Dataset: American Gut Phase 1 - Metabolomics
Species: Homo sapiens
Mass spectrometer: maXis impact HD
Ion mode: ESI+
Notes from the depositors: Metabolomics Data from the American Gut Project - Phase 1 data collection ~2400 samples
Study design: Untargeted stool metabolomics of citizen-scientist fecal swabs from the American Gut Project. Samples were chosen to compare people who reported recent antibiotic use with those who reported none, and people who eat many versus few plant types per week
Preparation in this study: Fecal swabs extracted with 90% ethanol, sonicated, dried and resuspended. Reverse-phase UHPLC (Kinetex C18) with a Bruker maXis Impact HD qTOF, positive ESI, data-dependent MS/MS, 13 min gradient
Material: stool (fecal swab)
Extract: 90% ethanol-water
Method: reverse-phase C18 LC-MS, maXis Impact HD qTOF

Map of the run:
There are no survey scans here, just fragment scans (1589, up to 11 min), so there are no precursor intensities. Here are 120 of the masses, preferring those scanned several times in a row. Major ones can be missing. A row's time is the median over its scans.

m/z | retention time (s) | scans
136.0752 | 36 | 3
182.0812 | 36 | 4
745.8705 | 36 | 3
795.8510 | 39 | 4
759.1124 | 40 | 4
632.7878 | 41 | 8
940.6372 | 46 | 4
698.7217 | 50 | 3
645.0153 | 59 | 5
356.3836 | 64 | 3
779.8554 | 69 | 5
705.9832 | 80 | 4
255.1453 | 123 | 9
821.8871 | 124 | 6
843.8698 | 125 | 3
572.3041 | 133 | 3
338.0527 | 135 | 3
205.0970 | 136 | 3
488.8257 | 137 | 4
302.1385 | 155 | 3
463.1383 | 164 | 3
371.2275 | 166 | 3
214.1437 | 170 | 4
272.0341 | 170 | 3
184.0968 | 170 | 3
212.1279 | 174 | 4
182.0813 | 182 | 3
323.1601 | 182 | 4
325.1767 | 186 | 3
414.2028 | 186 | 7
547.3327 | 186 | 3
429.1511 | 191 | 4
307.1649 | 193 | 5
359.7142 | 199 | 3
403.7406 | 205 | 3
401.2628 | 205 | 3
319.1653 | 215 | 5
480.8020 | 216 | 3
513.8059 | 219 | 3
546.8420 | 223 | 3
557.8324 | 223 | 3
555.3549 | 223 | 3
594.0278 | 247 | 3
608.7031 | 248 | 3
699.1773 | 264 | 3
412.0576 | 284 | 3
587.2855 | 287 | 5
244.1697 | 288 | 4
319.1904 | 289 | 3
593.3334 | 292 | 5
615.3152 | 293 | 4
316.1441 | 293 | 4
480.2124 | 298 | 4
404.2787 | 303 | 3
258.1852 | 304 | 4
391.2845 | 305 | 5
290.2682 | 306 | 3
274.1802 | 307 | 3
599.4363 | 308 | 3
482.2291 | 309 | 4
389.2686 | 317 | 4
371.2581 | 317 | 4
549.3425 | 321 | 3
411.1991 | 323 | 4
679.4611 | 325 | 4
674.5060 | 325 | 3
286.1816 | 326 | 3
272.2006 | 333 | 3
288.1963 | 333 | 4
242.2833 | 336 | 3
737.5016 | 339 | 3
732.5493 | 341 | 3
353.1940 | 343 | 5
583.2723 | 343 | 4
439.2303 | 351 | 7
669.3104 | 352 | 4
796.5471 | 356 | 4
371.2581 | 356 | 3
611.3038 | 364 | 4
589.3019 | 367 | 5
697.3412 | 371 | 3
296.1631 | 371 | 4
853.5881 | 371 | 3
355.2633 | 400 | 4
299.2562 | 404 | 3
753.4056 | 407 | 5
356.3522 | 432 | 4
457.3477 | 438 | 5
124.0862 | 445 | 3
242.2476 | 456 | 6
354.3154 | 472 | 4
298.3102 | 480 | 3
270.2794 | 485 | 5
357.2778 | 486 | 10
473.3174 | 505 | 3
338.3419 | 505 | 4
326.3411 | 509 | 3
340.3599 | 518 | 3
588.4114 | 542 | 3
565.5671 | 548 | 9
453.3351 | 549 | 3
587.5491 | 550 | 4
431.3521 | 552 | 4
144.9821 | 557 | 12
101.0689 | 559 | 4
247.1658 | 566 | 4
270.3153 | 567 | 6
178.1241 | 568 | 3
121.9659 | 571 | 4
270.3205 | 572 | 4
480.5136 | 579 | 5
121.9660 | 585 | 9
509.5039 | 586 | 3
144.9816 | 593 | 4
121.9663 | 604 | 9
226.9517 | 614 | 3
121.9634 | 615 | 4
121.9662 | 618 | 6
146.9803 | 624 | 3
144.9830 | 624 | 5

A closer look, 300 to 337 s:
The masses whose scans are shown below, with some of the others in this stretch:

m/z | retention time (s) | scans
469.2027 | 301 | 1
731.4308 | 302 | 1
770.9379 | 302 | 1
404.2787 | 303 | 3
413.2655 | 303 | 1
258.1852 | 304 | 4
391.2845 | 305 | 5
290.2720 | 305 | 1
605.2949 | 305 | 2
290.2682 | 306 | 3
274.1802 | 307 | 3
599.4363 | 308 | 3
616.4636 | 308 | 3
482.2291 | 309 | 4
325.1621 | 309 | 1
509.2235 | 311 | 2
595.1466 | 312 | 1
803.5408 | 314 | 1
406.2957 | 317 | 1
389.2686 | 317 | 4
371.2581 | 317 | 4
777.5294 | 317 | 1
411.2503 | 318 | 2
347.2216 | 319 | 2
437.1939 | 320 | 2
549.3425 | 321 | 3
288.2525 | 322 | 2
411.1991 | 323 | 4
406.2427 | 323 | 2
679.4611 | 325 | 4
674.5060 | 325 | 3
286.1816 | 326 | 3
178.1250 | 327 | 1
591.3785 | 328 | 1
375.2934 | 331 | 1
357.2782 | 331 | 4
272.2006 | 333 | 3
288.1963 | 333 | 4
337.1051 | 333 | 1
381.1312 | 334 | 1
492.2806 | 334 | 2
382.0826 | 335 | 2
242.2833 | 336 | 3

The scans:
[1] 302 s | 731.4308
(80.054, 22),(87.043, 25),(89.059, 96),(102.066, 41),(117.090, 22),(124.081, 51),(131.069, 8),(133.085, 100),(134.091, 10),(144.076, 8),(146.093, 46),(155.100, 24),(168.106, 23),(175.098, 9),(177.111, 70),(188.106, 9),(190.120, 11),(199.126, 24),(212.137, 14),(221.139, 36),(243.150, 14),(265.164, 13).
Small ions: 89.059 C4H9O2+, 87.043 C4H7O2+.

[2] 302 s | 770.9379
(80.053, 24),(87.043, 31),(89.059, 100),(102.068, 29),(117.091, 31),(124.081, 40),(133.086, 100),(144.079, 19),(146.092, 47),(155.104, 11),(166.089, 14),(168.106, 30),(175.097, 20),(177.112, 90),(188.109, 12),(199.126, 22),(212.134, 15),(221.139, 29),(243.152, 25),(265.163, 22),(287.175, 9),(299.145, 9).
Small ions: 146.092 C5H12N3O2+, 89.059 C4H9O2+, 87.043 C4H7O2+.

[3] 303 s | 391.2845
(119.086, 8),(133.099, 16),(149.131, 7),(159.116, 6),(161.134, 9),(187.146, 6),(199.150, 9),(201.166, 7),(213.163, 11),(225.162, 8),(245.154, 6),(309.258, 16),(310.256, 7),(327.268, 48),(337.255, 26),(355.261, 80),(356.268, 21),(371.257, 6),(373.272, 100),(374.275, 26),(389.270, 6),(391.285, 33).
Tentatively 12-Ketolithocholic acid, CC(CCC(=O)O)C1CCC2C3CCC4CC(O)CCC4(C)C3CC(=O)C12C (C24H38O4, [M+H]+).
Ranked candidates for C24H38O4 [M+H]+:
12-Ketolithocholic acid, CC(CCC(=O)O)C1CCC2C3CCC4CC(O)CCC4(C)C3CC(=O)C12C, p=57%
CC(CCC(=O)O)C1CCC2C3CCC4CCCCC4(C)C3C(=O)C(O)C12C, p=7%
3beta-Hydroxy-11-oxo-5beta-cholan-24-oic Acid, CC(CCC(=O)O)C1CCC2C3CCC4CC(O)CCC4(C)C3C(=O)CC12C, p=4%
3a,7k-chenodeoxy-cholic-acid, CC(CCC(=O)O)C1CCC2C3C(=O)CC4CC(O)CCC4(C)C3CCC12C, p=4%
7beta-Hydroxy-12-oxo-5beta-cholan-24-oic Acid, CC(CCC(=O)O)C1CCC2C3C(O)CC4CCCCC4(C)C3CC(=O)C12C, p=4%
not listed, p=24%
Annotated peaks:
m/z 119.086 C9H11+
m/z 159.116 C12H15+
m/z 213.163 C16H21+ (C8H18O4 lost)
m/z 245.154 C16H21O2+ (C8H18O2 lost)
m/z 309.258 C23H33+
m/z 327.268 C23H35O+ (CH2O2 + H2O lost)
m/z 355.261 C24H35O2+ (2 H2O lost)
m/z 356.268 C24H36O2+•
m/z 373.272 C24H37O3+ (H2O lost)
m/z 391.285 C24H39O4+ (precursor)

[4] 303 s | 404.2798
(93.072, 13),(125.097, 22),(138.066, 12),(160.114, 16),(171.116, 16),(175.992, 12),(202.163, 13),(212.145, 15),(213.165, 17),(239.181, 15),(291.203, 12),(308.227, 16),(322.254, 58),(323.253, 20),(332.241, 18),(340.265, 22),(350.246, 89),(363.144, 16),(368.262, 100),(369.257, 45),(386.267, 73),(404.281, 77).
Composition C24H38NO4+; not identified further.

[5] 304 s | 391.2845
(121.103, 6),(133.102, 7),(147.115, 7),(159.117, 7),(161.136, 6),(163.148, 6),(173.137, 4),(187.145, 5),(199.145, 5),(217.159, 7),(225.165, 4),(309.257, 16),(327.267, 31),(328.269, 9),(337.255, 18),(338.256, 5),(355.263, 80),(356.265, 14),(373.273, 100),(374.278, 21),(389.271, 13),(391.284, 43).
Composition C24H39O4+; not identified further. A better scan would help confirm this.
Ranked candidates for C24H38O4 [M+H]+:
12-Ketolithocholic acid, CC(CCC(=O)O)C1CCC2C3CCC4CC(O)CCC4(C)C3CC(=O)C12C, p=20%
3beta-Hydroxy-11-oxo-5beta-cholan-24-oic Acid, CC(CCC(=O)O)C1CCC2C3CCC4CC(O)CCC4(C)C3C(=O)CC12C, p=6%
7alpha-hydroxy-3-oxo-5beta-cholan-24-oate, CC(CCC(=O)O)C1CCC2C3C(O)CC4CC(=O)CCC4(C)C3CCC12C, p=3%
3a,7k-chenodeoxy-cholic-acid, CC(CCC(=O)O)C1CCC2C3C(=O)CC4CC(O)CCC4(C)C3CCC12C, p=3%
not listed, p=68%
Annotated peaks:
m/z 159.117 C12H15+
m/z 163.148 C12H19+
m/z 217.159 C15H21O+ (C9H18O3 lost)
m/z 309.257 C23H33+
m/z 327.267 C23H35O+ (CH2O2 + H2O lost)
m/z 355.263 C24H35O2+ (2 H2O lost)
m/z 373.273 C24H37O3+ (H2O lost)
m/z 391.284 C24H39O4+ (precursor)

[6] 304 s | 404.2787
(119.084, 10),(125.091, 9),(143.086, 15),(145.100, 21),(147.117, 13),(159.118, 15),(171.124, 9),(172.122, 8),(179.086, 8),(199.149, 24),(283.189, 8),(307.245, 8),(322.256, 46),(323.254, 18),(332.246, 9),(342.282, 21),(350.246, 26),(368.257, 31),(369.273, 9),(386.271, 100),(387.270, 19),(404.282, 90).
Tentative composition C24H38NO4+.

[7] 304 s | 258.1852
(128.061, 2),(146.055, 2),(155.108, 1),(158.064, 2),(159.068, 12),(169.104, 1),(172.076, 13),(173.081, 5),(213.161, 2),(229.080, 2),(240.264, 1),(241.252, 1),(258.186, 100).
Likely formula C17H23NO ([M+H]+, ion C17H24NO+). A better scan would help confirm this.
Annotated peaks:
m/z 128.061 C10H8+•
m/z 159.068 C10H9NO+•
m/z 172.076 C11H10NO+ (C6H14 lost)
m/z 258.186 C17H24NO+ (precursor)

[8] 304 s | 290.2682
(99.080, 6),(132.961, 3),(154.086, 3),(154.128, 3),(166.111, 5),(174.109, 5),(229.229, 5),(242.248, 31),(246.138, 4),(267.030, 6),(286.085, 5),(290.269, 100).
Likely formula C16H35NO3 ([M+H]+, ion C16H36NO3+).

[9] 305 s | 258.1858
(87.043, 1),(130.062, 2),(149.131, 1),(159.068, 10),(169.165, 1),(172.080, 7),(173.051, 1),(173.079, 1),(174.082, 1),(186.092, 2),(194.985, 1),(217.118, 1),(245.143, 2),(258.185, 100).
Composition C17H24NO+; not identified further. A better scan would help confirm this.

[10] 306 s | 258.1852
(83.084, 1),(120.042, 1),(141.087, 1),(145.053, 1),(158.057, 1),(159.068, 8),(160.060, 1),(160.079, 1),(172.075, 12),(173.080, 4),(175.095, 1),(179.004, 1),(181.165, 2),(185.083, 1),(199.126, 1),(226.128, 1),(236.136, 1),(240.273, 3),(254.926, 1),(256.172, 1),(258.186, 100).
Likely formula C17H23NO ([M+H]+, ion C17H24NO+). Likely class: Quinolines and derivatives.
Annotated peaks:
m/z 159.068 C10H9NO+•
m/z 172.075 C11H10NO+ (C6H14 lost)
m/z 258.186 C17H24NO+ (precursor)

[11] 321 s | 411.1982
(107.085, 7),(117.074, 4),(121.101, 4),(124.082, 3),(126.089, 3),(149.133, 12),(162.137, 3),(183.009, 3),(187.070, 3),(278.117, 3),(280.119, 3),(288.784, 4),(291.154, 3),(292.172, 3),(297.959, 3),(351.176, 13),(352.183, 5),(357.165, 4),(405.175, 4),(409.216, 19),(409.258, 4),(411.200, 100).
Tentative composition C19H32NaO8+.

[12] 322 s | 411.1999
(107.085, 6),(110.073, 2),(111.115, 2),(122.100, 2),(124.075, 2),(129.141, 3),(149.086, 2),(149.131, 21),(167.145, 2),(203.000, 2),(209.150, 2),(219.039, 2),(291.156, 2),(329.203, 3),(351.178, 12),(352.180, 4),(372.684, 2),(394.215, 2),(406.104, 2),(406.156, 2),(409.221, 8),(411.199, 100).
Tentative composition C19H32NaO8+. A better scan would help confirm this.
Annotated peaks:
m/z 107.085 C8H11+
m/z 209.150 C11H22NaO2+
m/z 291.156 C15H24NaO4+ (C4H8O4 lost)
m/z 351.178 C17H28NaO6+ (C2H4O2 lost)
m/z 411.199 C19H32NaO8+ (precursor)

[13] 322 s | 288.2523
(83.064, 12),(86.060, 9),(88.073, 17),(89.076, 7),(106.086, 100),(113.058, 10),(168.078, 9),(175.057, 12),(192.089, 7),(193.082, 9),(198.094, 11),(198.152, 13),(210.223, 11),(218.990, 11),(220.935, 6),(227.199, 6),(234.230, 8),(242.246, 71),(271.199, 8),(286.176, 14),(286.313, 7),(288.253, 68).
Tentatively Lauryl diethanolamide, CCCCCCCCCCCC(=O)N(CCO)CCO or a related isomer (C16H33NO3, [M+H]+).
Ranked candidates for C16H33NO3 [M+H]+:
Lauryl diethanolamide, CCCCCCCCCCCC(=O)N(CCO)CCO, p=39%
not listed, p=61%
Annotated peaks:
m/z 86.060 C4H8NO+
m/z 106.086 C4H12NO2+ (C12H22O lost)
m/z 227.199 C14H27O2+ (C2H7NO lost)
m/z 242.246 C15H32NO+ (CH2O2 lost)
m/z 288.253 C16H34NO3+ (precursor)

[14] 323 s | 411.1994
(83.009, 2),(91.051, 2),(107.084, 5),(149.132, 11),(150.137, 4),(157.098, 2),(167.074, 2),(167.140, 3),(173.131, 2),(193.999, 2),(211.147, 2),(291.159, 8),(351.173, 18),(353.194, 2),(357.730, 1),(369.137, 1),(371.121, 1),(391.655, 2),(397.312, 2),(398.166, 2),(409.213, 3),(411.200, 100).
Tentative composition C19H32NaO8+.

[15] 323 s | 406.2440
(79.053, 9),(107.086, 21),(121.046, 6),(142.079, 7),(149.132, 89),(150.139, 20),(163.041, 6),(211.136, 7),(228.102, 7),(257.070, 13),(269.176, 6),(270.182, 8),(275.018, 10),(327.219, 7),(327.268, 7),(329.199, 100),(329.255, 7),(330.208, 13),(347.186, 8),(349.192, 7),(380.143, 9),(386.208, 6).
Tentative composition C19H36NO8+. A better scan would help confirm this.

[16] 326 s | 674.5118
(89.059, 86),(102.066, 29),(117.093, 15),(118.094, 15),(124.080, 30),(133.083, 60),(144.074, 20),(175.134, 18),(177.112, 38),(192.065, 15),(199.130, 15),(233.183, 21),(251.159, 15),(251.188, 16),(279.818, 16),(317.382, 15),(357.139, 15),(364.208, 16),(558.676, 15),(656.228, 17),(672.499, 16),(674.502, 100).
Small ions: 89.059 C4H9O2+.

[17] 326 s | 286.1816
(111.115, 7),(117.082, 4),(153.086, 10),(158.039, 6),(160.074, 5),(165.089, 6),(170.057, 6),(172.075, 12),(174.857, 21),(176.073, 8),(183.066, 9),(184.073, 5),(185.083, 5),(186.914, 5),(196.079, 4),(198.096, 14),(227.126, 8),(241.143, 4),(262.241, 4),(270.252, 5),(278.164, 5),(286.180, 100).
Tentative composition C18H24NO2+. A better scan would help confirm this.

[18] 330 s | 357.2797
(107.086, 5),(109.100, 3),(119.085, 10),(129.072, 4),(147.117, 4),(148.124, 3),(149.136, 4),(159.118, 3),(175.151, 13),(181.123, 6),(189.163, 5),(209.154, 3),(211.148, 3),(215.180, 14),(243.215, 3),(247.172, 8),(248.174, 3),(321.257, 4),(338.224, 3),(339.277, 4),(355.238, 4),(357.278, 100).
Composition C24H37O2+; not identified further.

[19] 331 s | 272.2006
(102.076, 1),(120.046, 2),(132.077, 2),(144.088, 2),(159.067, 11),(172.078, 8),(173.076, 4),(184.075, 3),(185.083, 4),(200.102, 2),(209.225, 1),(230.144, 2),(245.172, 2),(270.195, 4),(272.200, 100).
Likely formula C18H25NO ([M+H]+, ion C18H26NO+).

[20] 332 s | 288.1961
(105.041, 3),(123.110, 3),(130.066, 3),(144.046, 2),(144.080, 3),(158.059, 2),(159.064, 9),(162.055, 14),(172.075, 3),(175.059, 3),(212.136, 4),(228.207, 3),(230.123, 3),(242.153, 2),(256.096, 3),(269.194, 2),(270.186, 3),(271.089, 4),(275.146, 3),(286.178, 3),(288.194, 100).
Composition C18H26NO2+; not identified further.

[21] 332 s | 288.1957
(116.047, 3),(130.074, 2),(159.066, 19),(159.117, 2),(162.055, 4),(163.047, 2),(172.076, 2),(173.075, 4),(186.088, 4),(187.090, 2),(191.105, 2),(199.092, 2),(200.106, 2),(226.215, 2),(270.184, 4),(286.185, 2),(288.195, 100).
Composition C18H26NO2+; not identified further.

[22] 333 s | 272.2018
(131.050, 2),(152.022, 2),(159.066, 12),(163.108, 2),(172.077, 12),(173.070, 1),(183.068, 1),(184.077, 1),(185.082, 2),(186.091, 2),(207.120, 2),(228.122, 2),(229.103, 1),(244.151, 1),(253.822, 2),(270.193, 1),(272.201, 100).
Composition C18H26NO+; not identified further. A better scan would help confirm this.

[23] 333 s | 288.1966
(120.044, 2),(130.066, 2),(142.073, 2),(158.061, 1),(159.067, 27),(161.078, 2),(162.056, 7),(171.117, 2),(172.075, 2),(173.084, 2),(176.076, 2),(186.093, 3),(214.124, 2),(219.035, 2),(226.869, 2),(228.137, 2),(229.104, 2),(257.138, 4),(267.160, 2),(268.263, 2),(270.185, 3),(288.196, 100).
Composition C18H26NO2+; not identified further. A better scan would help confirm this.
Annotated peaks:
m/z 120.044 C7H6NO+ (C11H20O lost)
m/z 158.061 C10H8NO+ (C8H18O lost)
m/z 159.067 C10H9NO+•
m/z 171.117 C13H15+ (C5H11NO2 lost)
m/z 172.075 C11H10NO+ (C7H16O lost)
m/z 228.137 C15H18NO+ (C3H8O lost)
m/z 270.185 C18H24NO+ (H2O lost)
m/z 288.196 C18H26NO2+ (precursor)

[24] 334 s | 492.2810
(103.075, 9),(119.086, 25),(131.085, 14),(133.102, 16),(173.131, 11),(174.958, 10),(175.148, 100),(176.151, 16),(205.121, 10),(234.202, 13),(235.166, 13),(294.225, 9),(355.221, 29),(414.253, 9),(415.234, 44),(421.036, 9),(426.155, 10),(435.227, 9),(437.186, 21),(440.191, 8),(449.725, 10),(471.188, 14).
Composition C23H42NO10+; not identified further. A better scan would help confirm this.
Annotated peaks:
m/z 103.075 C5H11O2+
m/z 119.086 C9H11+
m/z 131.085 C10H11+
m/z 173.131 C13H17+
m/z 175.148 C13H19+
m/z 205.121 C13H17O2+
m/z 294.225 C14H32NO5+ (C9H10O5 lost)
m/z 415.234 C21H35O8+ (C2H7NO2 lost)

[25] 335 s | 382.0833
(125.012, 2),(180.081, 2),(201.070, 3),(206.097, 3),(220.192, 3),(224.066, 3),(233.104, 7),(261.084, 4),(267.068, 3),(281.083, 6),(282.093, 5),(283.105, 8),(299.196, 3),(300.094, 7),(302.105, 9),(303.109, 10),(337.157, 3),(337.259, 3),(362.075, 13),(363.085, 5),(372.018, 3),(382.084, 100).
Tentatively celecoxib, Cc1ccc(-c2cc(C(F)(F)F)nn2-c2ccc(S(N)(=O)=O)cc2)cc1 (C17H14F3N3O2S, [M+H]+).
Ranked candidates for C17H14F3N3O2S [M+H]+:
celecoxib, Cc1ccc(-c2cc(C(F)(F)F)nn2-c2ccc(S(N)(=O)=O)cc2)cc1, p=58%
Cc1ccc(-n2nc(C(F)(F)F)cc2-c2ccc(S(N)(=O)=O)cc2)cc1, p=5%
Cc1cccc(-c2cc(C(F)(F)F)nn2-c2ccc(S(N)(=O)=O)cc2)c1, p=5%
not listed, p=32%
Annotated peaks:
m/z 267.068 C16H10FNO2+•
m/z 281.083 C17H12FNO2+•
m/z 282.093 C17H13FNO2+ (H2F2N2S lost)
m/z 303.109 C17H14F3N2+ (HNO2S lost)
m/z 362.075 C17H14F2N3O2S+ (HF lost)
m/z 363.085 C17H15F2N3O2S+•
m/z 382.084 C17H15F3N3O2S+ (precursor)

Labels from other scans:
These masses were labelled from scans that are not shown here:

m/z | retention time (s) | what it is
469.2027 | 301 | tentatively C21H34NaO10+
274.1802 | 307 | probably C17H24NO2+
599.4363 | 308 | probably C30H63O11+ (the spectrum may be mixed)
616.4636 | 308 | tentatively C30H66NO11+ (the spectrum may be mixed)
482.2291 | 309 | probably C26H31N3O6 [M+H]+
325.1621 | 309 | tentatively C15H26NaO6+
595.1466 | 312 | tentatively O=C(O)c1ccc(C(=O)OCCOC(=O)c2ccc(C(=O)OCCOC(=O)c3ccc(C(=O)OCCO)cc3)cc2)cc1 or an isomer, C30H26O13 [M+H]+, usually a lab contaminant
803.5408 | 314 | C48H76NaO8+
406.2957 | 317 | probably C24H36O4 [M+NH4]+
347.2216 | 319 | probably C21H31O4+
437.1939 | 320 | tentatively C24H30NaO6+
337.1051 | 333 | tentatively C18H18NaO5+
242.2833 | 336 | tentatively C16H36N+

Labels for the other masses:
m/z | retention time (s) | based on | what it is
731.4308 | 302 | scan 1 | unknown
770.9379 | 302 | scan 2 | unknown
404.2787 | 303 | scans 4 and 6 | probably C24H38NO4+
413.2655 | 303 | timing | probably [M+Na]+ of the molecule that gives 391.2845 (tentatively 12-Ketolithocholic acid)
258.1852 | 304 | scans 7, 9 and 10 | probably C17H23NO [M+H]+
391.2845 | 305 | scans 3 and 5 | tentatively 12-Ketolithocholic acid, C24H38O4 [M+H]+
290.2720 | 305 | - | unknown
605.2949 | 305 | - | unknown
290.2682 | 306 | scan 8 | probably C16H35NO3 [M+H]+
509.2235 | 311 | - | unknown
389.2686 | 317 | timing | probably [M+H]+ of the molecule that gives 406.2957 (C24H36O4)
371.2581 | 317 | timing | probably [M+H-H2O]+ of the molecule that gives 406.2957 (C24H36O4)
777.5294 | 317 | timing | probably [2M+H]+ of the molecule that gives 406.2957 (C24H36O4)
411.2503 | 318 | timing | probably [M+Na]+ of the molecule that gives 406.2957 (C24H36O4)
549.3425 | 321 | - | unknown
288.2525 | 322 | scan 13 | tentatively Lauryl diethanolamide or an isomer, C16H33NO3 [M+H]+, usually a lab contaminant
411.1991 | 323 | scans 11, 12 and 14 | tentatively C19H32NaO8+
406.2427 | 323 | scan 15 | tentatively C19H36NO8+
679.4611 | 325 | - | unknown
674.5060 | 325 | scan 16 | unknown
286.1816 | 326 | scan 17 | tentatively C18H24NO2+
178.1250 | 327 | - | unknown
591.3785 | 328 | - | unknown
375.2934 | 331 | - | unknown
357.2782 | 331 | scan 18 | probably C24H37O2+
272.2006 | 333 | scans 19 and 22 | probably C18H25NO [M+H]+
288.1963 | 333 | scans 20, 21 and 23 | probably C18H26NO2+
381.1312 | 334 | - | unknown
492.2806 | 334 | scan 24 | probably C23H42NO10+
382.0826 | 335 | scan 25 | tentatively celecoxib, C17H14F3N3O2S [M+H]+

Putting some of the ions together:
- At 305 s, 2 masses probably come from one molecule, tentatively 12-Ketolithocholic acid (C24H38O4): 391.2845 [M+H]+ and 413.2655 [M+Na]+.
- At 317 s, 5 masses probably come from one molecule, C24H36O4: 406.2957 [M+NH4]+, 389.2686 [M+H]+, 411.2503 [M+Na]+, 371.2581 [M+H-H2O]+ and 777.5294 [2M+H]+.